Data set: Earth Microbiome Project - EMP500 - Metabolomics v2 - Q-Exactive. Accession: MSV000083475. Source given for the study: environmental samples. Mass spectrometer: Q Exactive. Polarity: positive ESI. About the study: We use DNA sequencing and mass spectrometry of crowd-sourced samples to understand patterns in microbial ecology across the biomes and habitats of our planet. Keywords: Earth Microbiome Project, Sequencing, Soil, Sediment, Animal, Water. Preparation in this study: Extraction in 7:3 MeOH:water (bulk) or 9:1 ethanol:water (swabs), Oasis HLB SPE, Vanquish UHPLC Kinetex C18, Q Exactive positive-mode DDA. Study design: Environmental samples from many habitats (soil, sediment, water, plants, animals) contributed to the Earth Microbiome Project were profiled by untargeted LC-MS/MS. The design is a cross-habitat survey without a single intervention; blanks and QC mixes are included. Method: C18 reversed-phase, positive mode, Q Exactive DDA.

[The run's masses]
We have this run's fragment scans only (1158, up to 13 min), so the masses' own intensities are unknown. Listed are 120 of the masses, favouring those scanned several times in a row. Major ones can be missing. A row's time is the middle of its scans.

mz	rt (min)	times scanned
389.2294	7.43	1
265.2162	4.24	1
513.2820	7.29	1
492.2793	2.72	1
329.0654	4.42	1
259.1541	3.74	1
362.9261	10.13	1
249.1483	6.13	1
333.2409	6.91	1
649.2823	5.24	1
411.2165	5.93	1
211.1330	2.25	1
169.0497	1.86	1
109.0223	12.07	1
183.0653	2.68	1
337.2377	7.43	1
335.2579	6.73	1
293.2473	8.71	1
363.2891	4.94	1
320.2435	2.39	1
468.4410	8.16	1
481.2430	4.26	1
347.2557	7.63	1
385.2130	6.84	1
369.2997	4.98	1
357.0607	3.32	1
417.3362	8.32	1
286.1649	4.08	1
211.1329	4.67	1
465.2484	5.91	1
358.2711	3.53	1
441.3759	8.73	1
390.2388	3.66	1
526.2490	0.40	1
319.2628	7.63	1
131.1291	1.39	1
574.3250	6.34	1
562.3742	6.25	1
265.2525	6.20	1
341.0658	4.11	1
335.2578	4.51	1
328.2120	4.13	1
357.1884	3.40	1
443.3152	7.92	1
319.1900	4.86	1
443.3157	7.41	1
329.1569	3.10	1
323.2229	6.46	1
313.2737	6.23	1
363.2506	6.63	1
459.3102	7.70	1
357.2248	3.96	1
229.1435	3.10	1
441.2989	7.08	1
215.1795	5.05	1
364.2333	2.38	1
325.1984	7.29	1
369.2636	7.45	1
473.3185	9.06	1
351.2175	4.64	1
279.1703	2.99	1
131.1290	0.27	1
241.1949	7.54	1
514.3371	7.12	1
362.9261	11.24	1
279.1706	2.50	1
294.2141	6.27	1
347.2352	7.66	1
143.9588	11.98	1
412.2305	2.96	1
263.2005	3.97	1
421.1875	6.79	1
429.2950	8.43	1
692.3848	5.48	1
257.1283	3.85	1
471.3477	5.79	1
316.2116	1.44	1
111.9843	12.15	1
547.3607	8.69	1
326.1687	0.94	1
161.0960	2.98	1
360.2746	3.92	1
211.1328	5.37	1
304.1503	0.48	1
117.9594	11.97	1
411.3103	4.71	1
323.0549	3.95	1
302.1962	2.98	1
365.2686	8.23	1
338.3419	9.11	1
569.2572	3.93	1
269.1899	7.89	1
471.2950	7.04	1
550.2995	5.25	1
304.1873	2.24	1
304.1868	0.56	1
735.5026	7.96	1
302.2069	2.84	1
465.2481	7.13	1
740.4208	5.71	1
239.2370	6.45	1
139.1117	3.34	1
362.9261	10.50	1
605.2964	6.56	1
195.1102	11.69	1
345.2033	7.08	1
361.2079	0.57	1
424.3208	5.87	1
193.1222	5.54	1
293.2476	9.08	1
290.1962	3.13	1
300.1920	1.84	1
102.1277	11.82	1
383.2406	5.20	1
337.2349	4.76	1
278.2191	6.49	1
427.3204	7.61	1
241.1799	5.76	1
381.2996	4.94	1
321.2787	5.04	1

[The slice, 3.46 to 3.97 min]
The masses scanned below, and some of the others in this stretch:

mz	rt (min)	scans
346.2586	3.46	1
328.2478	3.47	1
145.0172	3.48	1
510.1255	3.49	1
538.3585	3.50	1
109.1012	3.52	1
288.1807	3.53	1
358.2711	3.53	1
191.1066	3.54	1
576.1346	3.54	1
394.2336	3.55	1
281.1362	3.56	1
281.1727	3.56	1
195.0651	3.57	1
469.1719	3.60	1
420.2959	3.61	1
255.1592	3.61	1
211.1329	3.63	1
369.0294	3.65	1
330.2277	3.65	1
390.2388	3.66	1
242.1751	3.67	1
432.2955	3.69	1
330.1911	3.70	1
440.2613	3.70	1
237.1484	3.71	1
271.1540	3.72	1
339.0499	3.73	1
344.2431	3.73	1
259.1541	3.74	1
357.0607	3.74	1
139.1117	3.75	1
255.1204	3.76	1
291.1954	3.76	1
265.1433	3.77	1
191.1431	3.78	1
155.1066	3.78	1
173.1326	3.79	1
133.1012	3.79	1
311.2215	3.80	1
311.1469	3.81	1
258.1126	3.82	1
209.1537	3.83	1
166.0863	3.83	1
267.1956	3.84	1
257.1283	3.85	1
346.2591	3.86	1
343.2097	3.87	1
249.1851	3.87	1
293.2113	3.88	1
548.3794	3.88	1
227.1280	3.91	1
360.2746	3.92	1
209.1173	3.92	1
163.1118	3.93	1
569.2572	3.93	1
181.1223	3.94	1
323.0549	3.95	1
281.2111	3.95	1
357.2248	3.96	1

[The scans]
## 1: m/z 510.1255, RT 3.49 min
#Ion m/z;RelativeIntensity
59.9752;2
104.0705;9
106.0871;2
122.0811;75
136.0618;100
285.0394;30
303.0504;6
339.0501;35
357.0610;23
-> By mass alone: 136.0618 C5H6N5+, 122.0811 C4H12NO3+, 104.0705 C4H10NO2+. Formula candidates: C23H20N5O9+ 0.13. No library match.

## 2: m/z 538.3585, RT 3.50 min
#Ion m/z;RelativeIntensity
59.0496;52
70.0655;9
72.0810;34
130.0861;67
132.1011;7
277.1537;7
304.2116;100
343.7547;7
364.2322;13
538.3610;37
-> By mass alone: 130.0861 C6H12NO2+, 72.0810 C4H10N+, 70.0655 C4H8N+, 59.0496 C3H7O+. Formula candidates: C26H52NO10+ 0.76. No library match.

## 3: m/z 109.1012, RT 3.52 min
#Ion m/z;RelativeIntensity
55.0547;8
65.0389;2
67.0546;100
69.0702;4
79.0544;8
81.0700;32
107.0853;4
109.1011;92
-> Ion formula C8H13+; adduct and structure open. Confidence 1.00.

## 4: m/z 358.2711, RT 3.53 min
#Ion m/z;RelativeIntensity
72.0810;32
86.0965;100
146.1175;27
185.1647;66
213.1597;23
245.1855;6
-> Likely formula C18H35N3O4 ([M+H]+, ion C18H36N3O4+). Confidence 0.99.

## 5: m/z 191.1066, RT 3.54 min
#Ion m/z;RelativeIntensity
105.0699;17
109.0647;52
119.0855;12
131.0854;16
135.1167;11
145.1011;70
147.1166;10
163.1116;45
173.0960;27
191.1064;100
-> Ion formula C12H15O2+; adduct and structure open. Confidence 1.00.

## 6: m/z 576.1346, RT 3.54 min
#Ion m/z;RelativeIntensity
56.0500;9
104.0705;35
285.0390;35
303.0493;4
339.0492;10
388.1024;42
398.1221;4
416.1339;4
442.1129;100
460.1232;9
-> The ion is best explained as C26H26NO14+.

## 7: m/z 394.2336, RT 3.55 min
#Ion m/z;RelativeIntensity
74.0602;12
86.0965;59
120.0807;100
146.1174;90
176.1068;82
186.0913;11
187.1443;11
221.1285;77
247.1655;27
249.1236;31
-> Likely formula C20H31N3O5 ([M+H]+, ion C20H32N3O5+). Confidence 1.00. Likely class: Polypeptides.
Chance of each structure for C20H31N3O5 [M+H]+: COC(=O)C(CC(C)C)NC(=O)C(NC(=O)C(N)Cc1ccccc1)C(C)O (in silico): 0.09 | CCC(C)C(NC(=O)C(NC(=O)C(N)Cc1ccccc1)C(C)O)C(=O)OC (in silico): 0.05 | not listed: 0.86

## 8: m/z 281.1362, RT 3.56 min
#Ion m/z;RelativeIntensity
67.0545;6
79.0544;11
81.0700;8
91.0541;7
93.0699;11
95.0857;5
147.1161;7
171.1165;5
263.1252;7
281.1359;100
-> Losses from the precursor: H2O to 263.1252. Best ion formula, uncertain: C13H22NaO5+. Another ion of the same compound would help confirm this. Confidence 0.85.

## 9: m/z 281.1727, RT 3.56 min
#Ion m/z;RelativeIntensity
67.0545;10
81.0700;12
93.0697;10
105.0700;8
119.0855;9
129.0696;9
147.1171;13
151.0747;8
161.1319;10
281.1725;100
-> Best ion formula, uncertain: C14H26NaO4+. This spectrum alone may not be enough to confirm it. Confidence 0.59.

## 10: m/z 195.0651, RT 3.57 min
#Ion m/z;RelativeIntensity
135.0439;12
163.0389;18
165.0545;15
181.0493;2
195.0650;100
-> Losses from the precursor: CH2O to 165.0545, CH4O to 163.0389, C2H4O2 to 135.0439. Likely formula C10H10O4 ([M+H]+, ion C10H11O4+). Confidence 0.78.
Chance of each structure for C10H10O4 [M+H]+: Methyl 2,5-dihydroxycinnamate, COC(=O)C=Cc1cc(O)ccc1O: 0.30 | not listed: 0.70

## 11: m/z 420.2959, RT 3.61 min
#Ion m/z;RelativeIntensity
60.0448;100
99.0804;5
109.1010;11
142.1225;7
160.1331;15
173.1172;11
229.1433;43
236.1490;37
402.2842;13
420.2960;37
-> Formula only (level 4): C21H41NO7, [M+H]+.

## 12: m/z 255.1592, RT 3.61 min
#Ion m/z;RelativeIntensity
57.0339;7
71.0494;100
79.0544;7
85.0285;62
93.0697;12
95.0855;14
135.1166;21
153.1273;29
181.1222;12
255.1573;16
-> Ion formula C14H23O4+; adduct and structure open. Confidence 0.96.

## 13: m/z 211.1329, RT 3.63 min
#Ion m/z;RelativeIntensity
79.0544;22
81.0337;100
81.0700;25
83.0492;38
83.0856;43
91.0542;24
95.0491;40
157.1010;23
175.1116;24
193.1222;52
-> Ion formula C12H19O3+; adduct and structure open. Confidence 1.00.

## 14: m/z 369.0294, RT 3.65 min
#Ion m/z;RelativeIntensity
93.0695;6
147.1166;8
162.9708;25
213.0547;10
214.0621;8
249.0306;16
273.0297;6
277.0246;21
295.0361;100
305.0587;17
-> Best ion formula, uncertain: C17H15Cl2O5+. Confidence 0.51.

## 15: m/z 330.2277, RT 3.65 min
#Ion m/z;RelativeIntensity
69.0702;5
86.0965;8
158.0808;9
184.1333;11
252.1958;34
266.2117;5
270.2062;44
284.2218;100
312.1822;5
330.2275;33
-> Likely formula C17H31NO5 ([M+H]+, ion C17H32NO5+). Confidence 0.95.

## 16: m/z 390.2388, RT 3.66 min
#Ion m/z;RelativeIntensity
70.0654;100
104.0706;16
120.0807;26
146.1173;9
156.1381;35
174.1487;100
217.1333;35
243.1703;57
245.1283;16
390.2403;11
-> Likely formula C21H31N3O4 ([M+H]+, ion C21H32N3O4+). Confidence 0.98. Likely class: Polypeptides.
Chance of each structure for C21H31N3O4 [M+H]+: COC(=O)C(CC(C)C)NC(=O)C1CCCN1C(=O)C(N)Cc1ccccc1 (in silico): 0.12 | CCC(C)C(NC(=O)C1CCCN1C(=O)C(N)Cc1ccccc1)C(=O)OC (in silico): 0.06 | not listed: 0.82

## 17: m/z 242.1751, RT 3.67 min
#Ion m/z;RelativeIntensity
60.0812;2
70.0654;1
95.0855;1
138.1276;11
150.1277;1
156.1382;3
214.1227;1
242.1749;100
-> Ion formula C13H24NO3+; adduct and structure open. Confidence 0.99.
Chance of each structure: CC(C)(O)C(=O)OC1CC2CCC(C1)[N+]2(C)C as [M]+ (in silico): 0.10 | CC(O)CC(=O)OC12CCCC(C(C)C1)N2C as [M+H]+: 0.03 | not listed: 0.87

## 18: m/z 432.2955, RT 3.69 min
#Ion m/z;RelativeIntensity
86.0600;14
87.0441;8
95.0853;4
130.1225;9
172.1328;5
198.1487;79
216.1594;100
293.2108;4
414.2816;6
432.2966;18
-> Best ion formula, uncertain: C22H42NO7+. Confidence 0.90.

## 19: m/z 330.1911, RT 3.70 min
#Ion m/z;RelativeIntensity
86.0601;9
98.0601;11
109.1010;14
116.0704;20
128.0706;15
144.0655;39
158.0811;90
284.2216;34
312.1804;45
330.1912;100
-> Ion formula C16H28NO6+; adduct and structure open. Confidence 0.97.

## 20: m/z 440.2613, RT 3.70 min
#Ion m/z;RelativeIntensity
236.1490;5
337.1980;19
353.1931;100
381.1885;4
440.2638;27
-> Formula candidates: C21H39NNaO7+ 0.30; C27H38NO2S+ 0.24. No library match.

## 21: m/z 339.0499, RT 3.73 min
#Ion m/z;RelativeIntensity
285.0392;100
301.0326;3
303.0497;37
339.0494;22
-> Ion formula C18H11O7+; adduct and structure open. Confidence 0.94.

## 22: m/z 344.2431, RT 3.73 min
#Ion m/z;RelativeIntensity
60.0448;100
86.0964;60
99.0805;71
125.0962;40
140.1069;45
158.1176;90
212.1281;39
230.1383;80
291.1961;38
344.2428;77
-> Best ion formula, uncertain: C18H34NO5+. Confidence 0.69.

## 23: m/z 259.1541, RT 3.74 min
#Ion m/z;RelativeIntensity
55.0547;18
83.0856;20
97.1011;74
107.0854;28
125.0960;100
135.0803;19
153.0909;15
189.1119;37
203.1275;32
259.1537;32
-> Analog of Diethyl 2-methyl-3-oxosuccinate (CCOC(=O)C(=O)C(C)C(=O)OCC); mass difference +56.0626, +C4H8. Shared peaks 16, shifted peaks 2. Formula C13H22O5, [M+H]+. The link is tentative.

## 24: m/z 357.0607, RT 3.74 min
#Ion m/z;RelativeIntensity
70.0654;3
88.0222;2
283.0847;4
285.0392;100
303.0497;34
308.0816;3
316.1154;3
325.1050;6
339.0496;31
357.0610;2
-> Ion formula C18H13O8+; adduct and structure open. Confidence 1.00.

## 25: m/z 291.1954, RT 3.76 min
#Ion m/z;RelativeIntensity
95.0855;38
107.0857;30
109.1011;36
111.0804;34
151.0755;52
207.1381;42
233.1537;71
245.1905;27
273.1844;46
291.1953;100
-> Ion formula C18H27O3+; adduct and structure open. Confidence 0.99.

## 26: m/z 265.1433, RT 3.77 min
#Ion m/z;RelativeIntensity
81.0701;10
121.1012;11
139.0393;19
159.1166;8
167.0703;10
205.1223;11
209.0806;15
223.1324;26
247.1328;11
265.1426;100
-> Ion formula C15H21O4+; adduct and structure open. Confidence 1.00.

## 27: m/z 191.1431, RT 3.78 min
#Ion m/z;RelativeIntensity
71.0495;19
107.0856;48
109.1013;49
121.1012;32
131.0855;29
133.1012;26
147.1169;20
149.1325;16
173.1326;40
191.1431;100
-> Ion formula C13H19O+; adduct and structure open. Confidence 1.00.

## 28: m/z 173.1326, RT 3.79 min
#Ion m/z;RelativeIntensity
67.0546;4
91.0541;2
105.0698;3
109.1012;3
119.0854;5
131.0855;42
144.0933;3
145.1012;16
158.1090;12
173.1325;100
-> Ion formula C13H17+; adduct and structure open. Confidence 1.00.

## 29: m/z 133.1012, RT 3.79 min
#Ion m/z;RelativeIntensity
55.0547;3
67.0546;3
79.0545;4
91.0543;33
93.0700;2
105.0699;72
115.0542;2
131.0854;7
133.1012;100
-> Ion formula C10H13+; adduct and structure open. Confidence 1.00.

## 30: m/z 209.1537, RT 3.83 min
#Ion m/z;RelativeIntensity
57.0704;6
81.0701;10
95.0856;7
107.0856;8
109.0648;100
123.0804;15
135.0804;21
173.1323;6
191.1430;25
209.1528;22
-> Ion formula C13H21O2+; adduct and structure open. Confidence 1.00.

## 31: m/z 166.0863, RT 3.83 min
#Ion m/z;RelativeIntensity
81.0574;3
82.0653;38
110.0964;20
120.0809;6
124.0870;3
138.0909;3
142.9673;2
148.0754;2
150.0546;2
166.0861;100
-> Ion formula C9H12NO2+; adduct and structure open. Confidence 1.00.

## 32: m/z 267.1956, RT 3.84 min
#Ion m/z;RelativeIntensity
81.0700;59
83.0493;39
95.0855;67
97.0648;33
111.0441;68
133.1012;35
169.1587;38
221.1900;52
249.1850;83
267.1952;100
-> Ion formula C16H27O3+; adduct and structure open. Confidence 0.99.

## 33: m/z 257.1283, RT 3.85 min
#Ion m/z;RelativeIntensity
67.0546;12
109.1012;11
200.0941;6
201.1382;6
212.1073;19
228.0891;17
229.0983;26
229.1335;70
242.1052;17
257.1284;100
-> Ion formula C15H17N2O2+; adduct and structure open. Confidence 1.00.

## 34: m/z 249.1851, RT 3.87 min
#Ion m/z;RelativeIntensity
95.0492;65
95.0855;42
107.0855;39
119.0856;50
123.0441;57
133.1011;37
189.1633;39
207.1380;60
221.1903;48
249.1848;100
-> Ion formula C16H25O2+; adduct and structure open. Confidence 0.99.

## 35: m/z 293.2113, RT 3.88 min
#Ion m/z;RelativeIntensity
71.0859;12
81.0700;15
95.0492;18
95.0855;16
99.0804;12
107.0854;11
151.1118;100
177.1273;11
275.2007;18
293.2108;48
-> Ion formula C18H29O3+; adduct and structure open. Confidence 1.00.

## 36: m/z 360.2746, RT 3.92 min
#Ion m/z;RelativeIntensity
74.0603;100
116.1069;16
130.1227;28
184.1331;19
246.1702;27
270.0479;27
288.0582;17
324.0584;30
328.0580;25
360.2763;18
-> Ion formula C19H38NO5+; adduct and structure open. Confidence 0.94.

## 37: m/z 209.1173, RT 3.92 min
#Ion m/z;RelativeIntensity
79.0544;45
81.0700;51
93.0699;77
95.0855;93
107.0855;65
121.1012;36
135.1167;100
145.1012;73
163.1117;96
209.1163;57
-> Ion formula C12H17O3+; adduct and structure open. Confidence 1.00.

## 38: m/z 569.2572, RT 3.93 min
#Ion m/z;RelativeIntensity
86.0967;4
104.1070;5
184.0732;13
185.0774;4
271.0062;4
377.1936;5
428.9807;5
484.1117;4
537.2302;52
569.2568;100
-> Losses from the precursor: CH4O to 537.2302. By mass alone: 104.1070 C5H14NO+, 86.0967 C5H12N+. Formula: undetermined. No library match.

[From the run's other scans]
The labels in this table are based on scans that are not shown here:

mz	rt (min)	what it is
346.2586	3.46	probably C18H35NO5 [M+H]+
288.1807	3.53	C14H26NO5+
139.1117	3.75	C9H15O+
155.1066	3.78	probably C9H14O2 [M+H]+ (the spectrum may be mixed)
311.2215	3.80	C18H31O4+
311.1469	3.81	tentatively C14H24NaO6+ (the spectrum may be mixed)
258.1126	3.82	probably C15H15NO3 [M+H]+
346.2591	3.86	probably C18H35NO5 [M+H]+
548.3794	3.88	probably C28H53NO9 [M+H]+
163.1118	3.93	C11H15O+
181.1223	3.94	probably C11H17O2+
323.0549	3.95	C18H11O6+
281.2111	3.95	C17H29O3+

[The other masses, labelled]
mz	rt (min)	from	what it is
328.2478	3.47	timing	probably [M+H-H2O]+ of the molecule that gives 346.2586 (C18H35NO5)
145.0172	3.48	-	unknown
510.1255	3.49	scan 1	unknown
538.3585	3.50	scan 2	unknown
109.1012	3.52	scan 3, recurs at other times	C8H13+ (perhaps background, or a peak's tail)
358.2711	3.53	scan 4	probably C18H35N3O4 [M+H]+
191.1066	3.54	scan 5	C12H15O2+
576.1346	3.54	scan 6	C26H26NO14+
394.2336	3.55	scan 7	probably C20H31N3O5 [M+H]+
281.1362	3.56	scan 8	tentatively C13H22NaO5+
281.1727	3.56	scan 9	tentatively C14H26NaO4+
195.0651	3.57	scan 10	probably C10H10O4 [M+H]+
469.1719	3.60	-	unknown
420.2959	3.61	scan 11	probably C21H41NO7 [M+H]+
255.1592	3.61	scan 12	C14H23O4+
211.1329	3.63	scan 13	C12H19O3+
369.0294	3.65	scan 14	tentatively C17H15Cl2O5+
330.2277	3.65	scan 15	probably C17H31NO5 [M+H]+
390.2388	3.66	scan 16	probably C21H31N3O4 [M+H]+
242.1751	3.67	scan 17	C13H24NO3+
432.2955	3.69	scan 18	tentatively C22H42NO7+
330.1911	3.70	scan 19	C16H28NO6+
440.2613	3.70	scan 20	unknown
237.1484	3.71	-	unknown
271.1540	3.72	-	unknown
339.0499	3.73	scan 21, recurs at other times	C18H11O7+ (perhaps background, or a peak's tail)
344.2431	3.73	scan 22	tentatively C18H34NO5+
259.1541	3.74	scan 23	probably C13H22O5 [M+H]+
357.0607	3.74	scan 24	C18H13O8+
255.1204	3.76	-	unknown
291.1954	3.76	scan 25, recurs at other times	C18H27O3+ (perhaps background, or a peak's tail)
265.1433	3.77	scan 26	C15H21O4+
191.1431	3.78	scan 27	C13H19O+
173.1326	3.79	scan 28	C13H17+
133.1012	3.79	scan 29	C10H13+
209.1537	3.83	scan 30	C13H21O2+
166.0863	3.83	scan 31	C9H12NO2+
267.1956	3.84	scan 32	C16H27O3+
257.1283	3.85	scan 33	C15H17N2O2+
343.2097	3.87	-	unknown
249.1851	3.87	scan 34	C16H25O2+
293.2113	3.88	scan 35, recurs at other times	C18H29O3+ (perhaps background, or a peak's tail)
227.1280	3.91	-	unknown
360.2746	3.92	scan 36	C19H38NO5+
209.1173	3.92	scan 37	C12H17O3+
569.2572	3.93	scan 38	unknown
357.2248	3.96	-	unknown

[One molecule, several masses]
- At 3.46 min, 2 masses probably come from one molecule, C18H35NO5: 346.2586 [M+H]+ and 328.2478 [M+H-H2O]+.